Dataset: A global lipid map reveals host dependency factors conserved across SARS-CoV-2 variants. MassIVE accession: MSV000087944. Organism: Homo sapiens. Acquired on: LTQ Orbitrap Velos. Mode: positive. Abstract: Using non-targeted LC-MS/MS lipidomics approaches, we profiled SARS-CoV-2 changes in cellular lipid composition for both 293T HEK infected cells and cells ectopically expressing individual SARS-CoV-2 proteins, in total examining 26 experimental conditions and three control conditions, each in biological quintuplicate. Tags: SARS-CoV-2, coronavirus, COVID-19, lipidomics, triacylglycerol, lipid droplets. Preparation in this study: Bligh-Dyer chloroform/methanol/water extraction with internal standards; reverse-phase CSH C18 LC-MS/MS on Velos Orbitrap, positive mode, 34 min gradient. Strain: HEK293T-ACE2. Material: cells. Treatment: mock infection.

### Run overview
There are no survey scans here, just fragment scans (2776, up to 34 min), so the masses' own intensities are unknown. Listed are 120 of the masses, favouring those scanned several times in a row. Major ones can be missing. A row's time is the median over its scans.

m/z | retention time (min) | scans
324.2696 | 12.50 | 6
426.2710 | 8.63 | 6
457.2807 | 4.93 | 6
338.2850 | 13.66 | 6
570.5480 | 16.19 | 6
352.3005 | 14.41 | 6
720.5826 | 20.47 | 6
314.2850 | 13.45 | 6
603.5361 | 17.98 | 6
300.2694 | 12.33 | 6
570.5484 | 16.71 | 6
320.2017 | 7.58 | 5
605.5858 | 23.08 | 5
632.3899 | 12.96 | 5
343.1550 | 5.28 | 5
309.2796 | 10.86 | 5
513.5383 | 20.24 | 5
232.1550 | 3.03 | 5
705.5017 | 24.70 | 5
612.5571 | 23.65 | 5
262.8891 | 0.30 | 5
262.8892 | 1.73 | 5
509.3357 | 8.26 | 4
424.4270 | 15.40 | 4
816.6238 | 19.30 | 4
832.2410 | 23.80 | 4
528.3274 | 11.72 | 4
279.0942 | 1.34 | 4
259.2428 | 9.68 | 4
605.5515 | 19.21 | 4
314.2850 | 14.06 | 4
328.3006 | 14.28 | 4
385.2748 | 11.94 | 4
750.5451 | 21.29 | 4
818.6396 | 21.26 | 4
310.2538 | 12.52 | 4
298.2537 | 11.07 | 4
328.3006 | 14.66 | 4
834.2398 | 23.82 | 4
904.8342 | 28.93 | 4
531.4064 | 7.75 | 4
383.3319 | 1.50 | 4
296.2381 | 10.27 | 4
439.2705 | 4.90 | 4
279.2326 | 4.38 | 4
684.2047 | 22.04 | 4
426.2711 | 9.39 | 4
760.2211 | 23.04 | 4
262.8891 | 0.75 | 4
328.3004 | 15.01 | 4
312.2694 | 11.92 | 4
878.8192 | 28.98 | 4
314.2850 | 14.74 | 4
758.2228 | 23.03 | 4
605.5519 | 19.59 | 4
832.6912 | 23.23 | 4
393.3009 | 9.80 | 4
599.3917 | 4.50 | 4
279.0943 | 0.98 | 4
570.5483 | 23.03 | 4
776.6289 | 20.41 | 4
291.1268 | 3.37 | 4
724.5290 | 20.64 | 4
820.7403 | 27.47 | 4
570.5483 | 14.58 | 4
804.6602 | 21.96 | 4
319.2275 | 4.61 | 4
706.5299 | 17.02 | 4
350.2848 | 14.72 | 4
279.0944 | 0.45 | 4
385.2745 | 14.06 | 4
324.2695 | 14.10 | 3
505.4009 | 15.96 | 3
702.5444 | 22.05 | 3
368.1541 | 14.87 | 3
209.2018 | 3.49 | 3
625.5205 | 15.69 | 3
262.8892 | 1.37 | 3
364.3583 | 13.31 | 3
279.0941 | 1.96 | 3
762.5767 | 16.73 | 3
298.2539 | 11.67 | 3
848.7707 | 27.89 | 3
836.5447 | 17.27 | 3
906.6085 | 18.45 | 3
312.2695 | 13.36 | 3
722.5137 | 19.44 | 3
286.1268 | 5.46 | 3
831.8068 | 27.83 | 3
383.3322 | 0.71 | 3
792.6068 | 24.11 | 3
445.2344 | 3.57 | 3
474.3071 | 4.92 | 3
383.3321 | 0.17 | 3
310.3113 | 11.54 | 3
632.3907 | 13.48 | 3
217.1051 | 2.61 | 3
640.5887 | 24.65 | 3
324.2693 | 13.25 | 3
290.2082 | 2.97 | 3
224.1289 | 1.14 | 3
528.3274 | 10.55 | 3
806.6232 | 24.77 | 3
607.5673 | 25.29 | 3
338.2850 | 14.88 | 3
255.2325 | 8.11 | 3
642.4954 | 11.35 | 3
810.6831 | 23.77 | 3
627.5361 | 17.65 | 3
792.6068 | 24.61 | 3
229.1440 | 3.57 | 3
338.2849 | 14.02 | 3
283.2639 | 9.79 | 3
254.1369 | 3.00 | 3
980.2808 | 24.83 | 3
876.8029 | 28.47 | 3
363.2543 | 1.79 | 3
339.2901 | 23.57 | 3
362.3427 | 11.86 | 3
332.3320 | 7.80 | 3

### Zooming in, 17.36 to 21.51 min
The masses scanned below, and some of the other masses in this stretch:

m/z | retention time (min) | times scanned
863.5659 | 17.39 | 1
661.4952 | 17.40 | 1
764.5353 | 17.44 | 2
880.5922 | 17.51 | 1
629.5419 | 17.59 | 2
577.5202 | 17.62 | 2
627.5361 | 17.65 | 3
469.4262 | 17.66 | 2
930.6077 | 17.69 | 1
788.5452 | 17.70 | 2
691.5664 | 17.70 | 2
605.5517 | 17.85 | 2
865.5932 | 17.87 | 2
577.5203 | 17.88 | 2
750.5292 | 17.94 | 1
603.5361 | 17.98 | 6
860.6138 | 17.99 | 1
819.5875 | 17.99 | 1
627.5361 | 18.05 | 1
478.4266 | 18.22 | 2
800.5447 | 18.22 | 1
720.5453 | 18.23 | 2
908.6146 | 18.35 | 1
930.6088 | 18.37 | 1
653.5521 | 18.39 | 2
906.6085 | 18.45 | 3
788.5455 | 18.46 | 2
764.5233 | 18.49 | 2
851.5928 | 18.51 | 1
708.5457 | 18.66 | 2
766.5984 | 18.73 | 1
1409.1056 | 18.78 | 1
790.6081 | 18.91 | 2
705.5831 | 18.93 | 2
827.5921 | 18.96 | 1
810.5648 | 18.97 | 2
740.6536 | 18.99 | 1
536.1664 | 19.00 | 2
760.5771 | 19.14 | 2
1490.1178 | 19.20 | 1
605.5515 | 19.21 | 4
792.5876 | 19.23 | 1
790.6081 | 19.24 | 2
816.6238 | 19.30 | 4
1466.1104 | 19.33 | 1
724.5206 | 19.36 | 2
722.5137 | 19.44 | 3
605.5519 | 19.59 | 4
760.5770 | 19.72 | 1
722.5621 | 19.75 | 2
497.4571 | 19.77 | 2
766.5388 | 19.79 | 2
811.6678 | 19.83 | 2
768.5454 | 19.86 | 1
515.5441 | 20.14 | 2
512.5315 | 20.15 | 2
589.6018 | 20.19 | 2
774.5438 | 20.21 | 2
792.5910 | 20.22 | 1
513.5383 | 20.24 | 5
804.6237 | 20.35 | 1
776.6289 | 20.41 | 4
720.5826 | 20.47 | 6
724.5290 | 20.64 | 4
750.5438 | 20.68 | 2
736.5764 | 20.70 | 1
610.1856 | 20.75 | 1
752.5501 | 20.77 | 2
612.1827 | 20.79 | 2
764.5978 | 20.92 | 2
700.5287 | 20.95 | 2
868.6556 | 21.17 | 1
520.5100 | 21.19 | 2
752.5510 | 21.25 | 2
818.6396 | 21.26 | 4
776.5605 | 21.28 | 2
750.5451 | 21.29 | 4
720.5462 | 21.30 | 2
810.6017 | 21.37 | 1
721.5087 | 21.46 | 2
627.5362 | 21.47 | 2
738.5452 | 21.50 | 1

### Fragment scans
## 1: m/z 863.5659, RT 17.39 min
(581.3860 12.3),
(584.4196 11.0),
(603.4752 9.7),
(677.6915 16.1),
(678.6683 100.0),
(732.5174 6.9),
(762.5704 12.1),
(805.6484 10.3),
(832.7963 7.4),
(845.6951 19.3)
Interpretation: Best ion formula, uncertain: C45H84O13P+. This ion alone may not settle the call. Much of the strong signal is not assigned to this ion.

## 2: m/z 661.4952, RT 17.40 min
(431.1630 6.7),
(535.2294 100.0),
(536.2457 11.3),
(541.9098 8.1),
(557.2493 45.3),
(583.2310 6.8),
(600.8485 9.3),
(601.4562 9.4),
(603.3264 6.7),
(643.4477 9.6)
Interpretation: Best ion formula, uncertain: C42H65N2O4+. This ion alone may not settle the call. Much of the strong signal is not assigned to this ion.

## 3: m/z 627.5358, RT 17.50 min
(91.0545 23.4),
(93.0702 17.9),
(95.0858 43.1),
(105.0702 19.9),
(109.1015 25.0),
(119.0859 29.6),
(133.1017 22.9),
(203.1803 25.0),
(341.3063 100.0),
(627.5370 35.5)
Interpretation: Best ion formula, uncertain: C41H71O4+.
Annotated peaks:
627.5370 = C41H71O4+ precursor
341.3063 = C21H41O3+
203.1803 = C15H23+
133.1017 = C10H13+
119.0859 = C9H11+
109.1015 = C8H13+
105.0702 = C8H9+
95.0858 = C7H11+
93.0702 = C7H9+
91.0545 = C7H7+

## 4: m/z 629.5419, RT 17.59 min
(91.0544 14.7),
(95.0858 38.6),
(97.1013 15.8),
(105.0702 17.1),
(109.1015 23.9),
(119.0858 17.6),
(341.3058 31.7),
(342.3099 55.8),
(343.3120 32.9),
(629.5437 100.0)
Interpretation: Best ion formula, uncertain: C41H71O4+. What was isolated is the M+2 isotope of that ion.

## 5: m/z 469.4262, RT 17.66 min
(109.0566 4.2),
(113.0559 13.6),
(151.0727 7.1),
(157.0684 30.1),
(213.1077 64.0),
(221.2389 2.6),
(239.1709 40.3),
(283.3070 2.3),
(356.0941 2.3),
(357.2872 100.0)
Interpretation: Best ion formula, uncertain: C29H57O4+. This scan alone may not settle the call. Much of the strong signal is not assigned to this ion.

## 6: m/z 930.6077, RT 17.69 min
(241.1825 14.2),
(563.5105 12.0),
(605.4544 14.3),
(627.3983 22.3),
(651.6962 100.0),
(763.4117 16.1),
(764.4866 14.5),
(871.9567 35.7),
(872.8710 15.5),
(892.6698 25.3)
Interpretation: Best ion formula, uncertain: C49H89NO13P+. This scan alone may not settle the call. Much of the strong signal is not assigned to this ion.

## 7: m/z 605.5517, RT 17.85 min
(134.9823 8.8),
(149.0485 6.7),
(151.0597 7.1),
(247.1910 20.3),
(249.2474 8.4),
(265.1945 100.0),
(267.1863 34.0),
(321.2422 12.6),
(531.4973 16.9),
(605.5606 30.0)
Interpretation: The ion is C39H73O4+. This scan alone may not settle the call.

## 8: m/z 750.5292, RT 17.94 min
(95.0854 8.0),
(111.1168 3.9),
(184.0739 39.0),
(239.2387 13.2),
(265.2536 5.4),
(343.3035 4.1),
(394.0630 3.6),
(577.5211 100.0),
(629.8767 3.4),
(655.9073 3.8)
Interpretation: Lipid PS 33:0 (C39H76NO10P, [M+H]+); chains and positions are not fixed.
Annotated peaks:
577.5211 = C37H69O4+
265.2536 = C18H33O+
239.2387 = C16H31O+
184.0739 = C5H15NO4P+
95.0854 = C7H11+

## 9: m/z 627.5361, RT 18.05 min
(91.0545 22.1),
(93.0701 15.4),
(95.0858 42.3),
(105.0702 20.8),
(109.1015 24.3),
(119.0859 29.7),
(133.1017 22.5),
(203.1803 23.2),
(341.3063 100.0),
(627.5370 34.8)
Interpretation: Best ion formula, uncertain: C41H71O4+.
Annotated peaks:
627.5370 = C41H71O4+ precursor
341.3063 = C21H41O3+
203.1803 = C15H23+
133.1017 = C10H13+
119.0859 = C9H11+
109.1015 = C8H13+
105.0702 = C8H9+
95.0858 = C7H11+
93.0701 = C7H9+
91.0545 = C7H7+

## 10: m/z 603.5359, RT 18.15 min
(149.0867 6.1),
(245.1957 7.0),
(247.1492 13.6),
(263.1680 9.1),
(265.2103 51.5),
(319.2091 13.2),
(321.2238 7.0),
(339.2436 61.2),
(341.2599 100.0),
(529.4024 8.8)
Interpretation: The ion is C39H71O4+. This scan alone may not settle the call. Much of the strong signal is not assigned to this ion.

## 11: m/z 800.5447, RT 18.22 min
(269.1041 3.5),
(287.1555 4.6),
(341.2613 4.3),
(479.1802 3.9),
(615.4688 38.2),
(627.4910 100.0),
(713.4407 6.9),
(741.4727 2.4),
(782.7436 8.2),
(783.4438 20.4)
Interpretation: A weak lead: PS 37:3, C43H78NO10P, [M+H]+. This scan alone may not settle the call.
Annotated peaks:
713.4407 = C38H66O10P+ (loss of C5H13N)
627.4910 = C40H68O3P+
615.4688 = C41H61NO3+•

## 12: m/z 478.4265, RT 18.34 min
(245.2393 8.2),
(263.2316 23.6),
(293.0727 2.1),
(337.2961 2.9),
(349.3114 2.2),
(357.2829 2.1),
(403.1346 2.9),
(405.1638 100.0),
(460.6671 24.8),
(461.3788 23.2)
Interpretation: Best ion formula, uncertain: C30H56NO3+. This scan alone may not settle the call. Much of the strong signal is not assigned to this ion.

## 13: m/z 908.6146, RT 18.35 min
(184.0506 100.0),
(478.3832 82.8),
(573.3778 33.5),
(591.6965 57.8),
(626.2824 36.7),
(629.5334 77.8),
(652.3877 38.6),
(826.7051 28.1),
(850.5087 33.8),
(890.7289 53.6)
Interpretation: Best ion formula, uncertain: C47H89NO13P+. What was isolated is the M+2 isotope of that ion.

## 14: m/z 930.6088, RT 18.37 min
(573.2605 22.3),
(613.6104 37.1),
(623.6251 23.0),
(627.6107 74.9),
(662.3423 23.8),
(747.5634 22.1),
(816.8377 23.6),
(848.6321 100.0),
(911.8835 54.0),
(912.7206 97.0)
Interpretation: Best ion formula, uncertain: C49H89NO13P+.

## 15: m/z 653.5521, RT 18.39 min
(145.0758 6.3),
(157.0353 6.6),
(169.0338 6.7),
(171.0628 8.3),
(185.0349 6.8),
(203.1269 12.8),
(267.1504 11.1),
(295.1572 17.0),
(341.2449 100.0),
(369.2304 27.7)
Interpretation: The ion is C43H73O4+. This scan alone may not settle the call.

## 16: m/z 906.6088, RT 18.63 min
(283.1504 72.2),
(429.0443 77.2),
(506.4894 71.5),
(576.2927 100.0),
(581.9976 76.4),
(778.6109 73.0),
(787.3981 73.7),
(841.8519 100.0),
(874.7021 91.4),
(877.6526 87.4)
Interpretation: Best ion formula, uncertain: C47H89NO13P+.

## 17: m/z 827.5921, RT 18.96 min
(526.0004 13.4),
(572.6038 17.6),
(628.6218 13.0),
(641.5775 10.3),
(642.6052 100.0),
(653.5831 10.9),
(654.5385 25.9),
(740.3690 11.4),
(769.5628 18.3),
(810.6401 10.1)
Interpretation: Best ion formula, uncertain: C45H84N2O9P+. This ion alone may not settle the call.
Annotated peaks:
769.5628 = C43H80NO8P+•
653.5831 = C39H77N2O5+
642.6052 = C39H80NO5+
641.5775 = C38H78N2O3P+

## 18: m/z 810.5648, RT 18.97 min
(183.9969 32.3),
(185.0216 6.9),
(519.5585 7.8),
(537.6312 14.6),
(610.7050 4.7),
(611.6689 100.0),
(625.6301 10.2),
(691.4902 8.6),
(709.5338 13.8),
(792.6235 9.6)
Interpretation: Best ion formula, uncertain: C45H81NO9P+. This scan alone may not settle the call. Much of the strong signal is not assigned to this ion.

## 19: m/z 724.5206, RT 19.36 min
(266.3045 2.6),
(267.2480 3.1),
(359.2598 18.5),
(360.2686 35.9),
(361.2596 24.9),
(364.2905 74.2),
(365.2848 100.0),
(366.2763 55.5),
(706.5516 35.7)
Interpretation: Best ion formula, uncertain: C41H73NO7P+. What was isolated is the M+2 isotope of that ion.

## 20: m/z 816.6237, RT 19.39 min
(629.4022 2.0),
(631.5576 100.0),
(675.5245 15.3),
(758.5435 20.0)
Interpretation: Best ion formula, uncertain: C44H87N3O8P+. This ion alone may not settle the call.

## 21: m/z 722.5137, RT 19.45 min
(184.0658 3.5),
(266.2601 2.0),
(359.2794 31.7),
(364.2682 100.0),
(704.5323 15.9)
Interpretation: The ion is C41H73NO7P+. This scan alone may not settle the call.

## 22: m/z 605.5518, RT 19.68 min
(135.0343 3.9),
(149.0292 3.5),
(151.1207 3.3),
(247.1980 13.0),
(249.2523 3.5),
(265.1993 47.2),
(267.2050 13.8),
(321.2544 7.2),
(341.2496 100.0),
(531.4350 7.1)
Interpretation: The ion is C39H73O4+. This scan alone may not settle the call. Much of the strong signal is not assigned to this ion.

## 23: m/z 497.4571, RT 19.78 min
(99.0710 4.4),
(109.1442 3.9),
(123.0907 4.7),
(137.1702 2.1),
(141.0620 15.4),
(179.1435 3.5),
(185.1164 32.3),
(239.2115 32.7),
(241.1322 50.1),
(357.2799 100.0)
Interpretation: Best ion formula, uncertain: C31H61O4+. This scan alone may not settle the call. Much of the strong signal is not assigned to this ion.

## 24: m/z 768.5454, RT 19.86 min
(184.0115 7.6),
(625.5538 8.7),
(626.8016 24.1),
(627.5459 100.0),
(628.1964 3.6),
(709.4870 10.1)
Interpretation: Best ion formula, uncertain: C43H77NO8P+. What was isolated is the M+2 isotope of that ion.

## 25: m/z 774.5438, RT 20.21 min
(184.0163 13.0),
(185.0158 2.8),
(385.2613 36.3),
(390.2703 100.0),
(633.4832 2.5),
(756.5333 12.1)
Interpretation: A weak lead: PE 40:6, C45H78NO8P, [M+H-H2O]+. This scan alone may not settle the call.
Annotated peaks:
756.5333 = C45H75NO6P+ (loss of H2O)
184.0163 = C7H7NO3P+

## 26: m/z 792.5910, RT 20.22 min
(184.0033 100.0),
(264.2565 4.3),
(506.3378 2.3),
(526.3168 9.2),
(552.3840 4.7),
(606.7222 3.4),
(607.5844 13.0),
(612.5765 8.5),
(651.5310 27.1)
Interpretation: A weak lead: PC 38:4, C46H84NO8P, [M+H-H2O]+. This scan alone may not settle the call.
Annotated peaks:
607.5844 = C43H75O+
552.3840 = C31H55NO5P+

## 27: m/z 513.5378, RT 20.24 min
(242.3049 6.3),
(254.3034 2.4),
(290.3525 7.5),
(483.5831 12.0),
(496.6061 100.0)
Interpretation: Likely inorganic or metal-containing ion.

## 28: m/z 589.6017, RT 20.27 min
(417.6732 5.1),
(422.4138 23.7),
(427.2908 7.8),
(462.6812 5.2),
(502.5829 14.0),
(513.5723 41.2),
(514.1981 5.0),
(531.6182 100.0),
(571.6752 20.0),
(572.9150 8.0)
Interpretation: Likely inorganic or metal-containing ion.

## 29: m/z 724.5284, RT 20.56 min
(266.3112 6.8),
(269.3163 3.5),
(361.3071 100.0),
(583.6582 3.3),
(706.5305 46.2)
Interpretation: Best ion formula, uncertain: C41H75NO7P+. This scan alone may not settle the call.

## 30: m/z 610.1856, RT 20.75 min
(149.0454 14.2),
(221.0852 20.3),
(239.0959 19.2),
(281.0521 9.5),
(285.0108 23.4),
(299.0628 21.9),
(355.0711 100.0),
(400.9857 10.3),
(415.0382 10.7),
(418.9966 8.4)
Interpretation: Likely siloxane background ion.

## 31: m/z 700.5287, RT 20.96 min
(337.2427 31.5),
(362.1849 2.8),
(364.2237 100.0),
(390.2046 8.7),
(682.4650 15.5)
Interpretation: The ion is C39H75NO7P+. This scan alone may not settle the call.

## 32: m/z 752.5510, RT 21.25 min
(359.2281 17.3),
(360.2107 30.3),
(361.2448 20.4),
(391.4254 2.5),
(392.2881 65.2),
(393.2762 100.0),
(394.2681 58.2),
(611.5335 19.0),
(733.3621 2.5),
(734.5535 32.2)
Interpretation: Likely the lipid PE O-38:6 (C43H76NO7P, [M+H]+). What was isolated is the M+2 isotope of that ion.

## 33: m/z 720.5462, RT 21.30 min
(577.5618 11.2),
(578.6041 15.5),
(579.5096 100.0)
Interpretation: Best ion formula, uncertain: C39H77NO8P+. What was isolated is the M+2 isotope of that ion.

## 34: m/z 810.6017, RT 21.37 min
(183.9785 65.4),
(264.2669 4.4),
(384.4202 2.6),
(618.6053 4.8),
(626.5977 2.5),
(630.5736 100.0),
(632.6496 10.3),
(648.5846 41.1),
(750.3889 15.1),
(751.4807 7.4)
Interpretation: Likely the lipid PC 38:4 (C46H84NO8P, [M+H]+).

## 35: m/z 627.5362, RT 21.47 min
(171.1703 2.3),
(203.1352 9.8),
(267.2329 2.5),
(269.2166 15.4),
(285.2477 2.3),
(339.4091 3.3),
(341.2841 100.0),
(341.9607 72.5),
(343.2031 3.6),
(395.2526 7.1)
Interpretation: Best ion formula, uncertain: C41H71O4+.
Annotated peaks:
341.2841 = C24H37O+

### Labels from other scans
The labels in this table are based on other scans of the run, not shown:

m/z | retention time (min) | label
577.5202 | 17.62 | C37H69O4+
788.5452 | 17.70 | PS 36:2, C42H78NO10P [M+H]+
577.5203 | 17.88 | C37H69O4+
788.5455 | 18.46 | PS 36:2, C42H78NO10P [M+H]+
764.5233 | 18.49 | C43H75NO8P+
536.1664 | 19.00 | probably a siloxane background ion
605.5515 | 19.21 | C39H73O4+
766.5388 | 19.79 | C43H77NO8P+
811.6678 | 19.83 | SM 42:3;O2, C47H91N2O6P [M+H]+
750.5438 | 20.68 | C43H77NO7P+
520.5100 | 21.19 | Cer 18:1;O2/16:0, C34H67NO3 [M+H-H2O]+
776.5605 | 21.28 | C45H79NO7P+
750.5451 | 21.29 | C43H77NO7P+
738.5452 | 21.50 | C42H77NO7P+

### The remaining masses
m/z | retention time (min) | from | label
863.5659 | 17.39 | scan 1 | tentatively C45H84O13P+ (the spectrum may be mixed)
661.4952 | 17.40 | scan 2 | tentatively C42H65N2O4+ (the spectrum may be mixed)
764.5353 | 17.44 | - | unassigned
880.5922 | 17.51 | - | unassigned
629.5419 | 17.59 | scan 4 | perhaps an isotope peak of C41H71O4+
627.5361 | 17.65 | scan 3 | tentatively C41H71O4+
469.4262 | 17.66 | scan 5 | tentatively C29H57O4+ (the spectrum may be mixed)
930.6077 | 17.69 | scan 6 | tentatively C49H89NO13P+ (the spectrum may be mixed)
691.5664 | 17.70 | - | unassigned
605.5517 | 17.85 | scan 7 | probably C39H73O4+
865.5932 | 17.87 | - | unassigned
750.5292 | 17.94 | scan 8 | PS 33:0, C39H76NO10P [M+H]+
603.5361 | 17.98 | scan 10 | probably C39H71O4+ (the spectrum may be mixed)
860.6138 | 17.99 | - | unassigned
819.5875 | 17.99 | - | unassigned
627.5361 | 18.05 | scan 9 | tentatively C41H71O4+
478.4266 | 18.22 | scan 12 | tentatively C30H56NO3+ (the spectrum may be mixed)
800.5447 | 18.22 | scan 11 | tentatively PS 37:3, C43H78NO10P [M+H]+
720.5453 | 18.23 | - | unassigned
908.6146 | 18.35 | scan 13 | perhaps an isotope peak of C47H89NO13P+
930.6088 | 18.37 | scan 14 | tentatively C49H89NO13P+
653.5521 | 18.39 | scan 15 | probably C43H73O4+
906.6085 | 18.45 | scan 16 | tentatively C47H89NO13P+
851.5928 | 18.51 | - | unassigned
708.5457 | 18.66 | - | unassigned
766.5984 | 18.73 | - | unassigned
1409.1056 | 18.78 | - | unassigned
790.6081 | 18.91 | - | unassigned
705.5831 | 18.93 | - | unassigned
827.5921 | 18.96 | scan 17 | tentatively C45H84N2O9P+
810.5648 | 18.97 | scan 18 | tentatively C45H81NO9P+ (the spectrum may be mixed)
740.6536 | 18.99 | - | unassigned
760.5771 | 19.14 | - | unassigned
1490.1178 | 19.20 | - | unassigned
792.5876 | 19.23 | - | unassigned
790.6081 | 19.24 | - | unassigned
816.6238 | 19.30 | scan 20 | tentatively C44H87N3O8P+
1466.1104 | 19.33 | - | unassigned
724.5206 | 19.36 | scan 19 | perhaps an isotope peak of C41H73NO7P+
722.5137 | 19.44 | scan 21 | probably C41H73NO7P+
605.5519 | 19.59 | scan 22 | probably C39H73O4+ (the spectrum may be mixed)
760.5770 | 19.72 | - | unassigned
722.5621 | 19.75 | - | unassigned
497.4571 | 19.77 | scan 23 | tentatively C31H61O4+ (the spectrum may be mixed)
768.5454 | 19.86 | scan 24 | perhaps an isotope peak of C43H77NO8P+
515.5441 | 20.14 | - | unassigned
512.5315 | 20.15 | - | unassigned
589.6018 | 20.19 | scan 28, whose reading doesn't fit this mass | unassigned
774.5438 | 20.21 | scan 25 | tentatively PE 40:6, C45H78NO8P [M+H-H2O]+
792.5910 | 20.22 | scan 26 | tentatively PC 38:4, C46H84NO8P [M+H-H2O]+
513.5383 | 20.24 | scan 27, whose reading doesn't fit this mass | unassigned
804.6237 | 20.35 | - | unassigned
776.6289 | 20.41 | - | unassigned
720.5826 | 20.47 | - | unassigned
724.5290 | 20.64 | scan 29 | tentatively C41H75NO7P+
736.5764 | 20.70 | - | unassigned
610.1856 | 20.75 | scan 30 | probably a siloxane background ion
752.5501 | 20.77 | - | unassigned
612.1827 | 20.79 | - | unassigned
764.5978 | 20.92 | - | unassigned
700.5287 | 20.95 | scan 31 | probably C39H75NO7P+
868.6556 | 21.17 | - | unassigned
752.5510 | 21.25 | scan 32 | perhaps an isotope peak of C43H77NO7P+
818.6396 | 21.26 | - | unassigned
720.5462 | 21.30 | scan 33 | perhaps an isotope peak of C39H77NO8P+
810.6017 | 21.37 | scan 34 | likely PC 38:4, C46H84NO8P [M+H]+
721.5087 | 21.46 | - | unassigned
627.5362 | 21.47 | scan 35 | tentatively C41H71O4+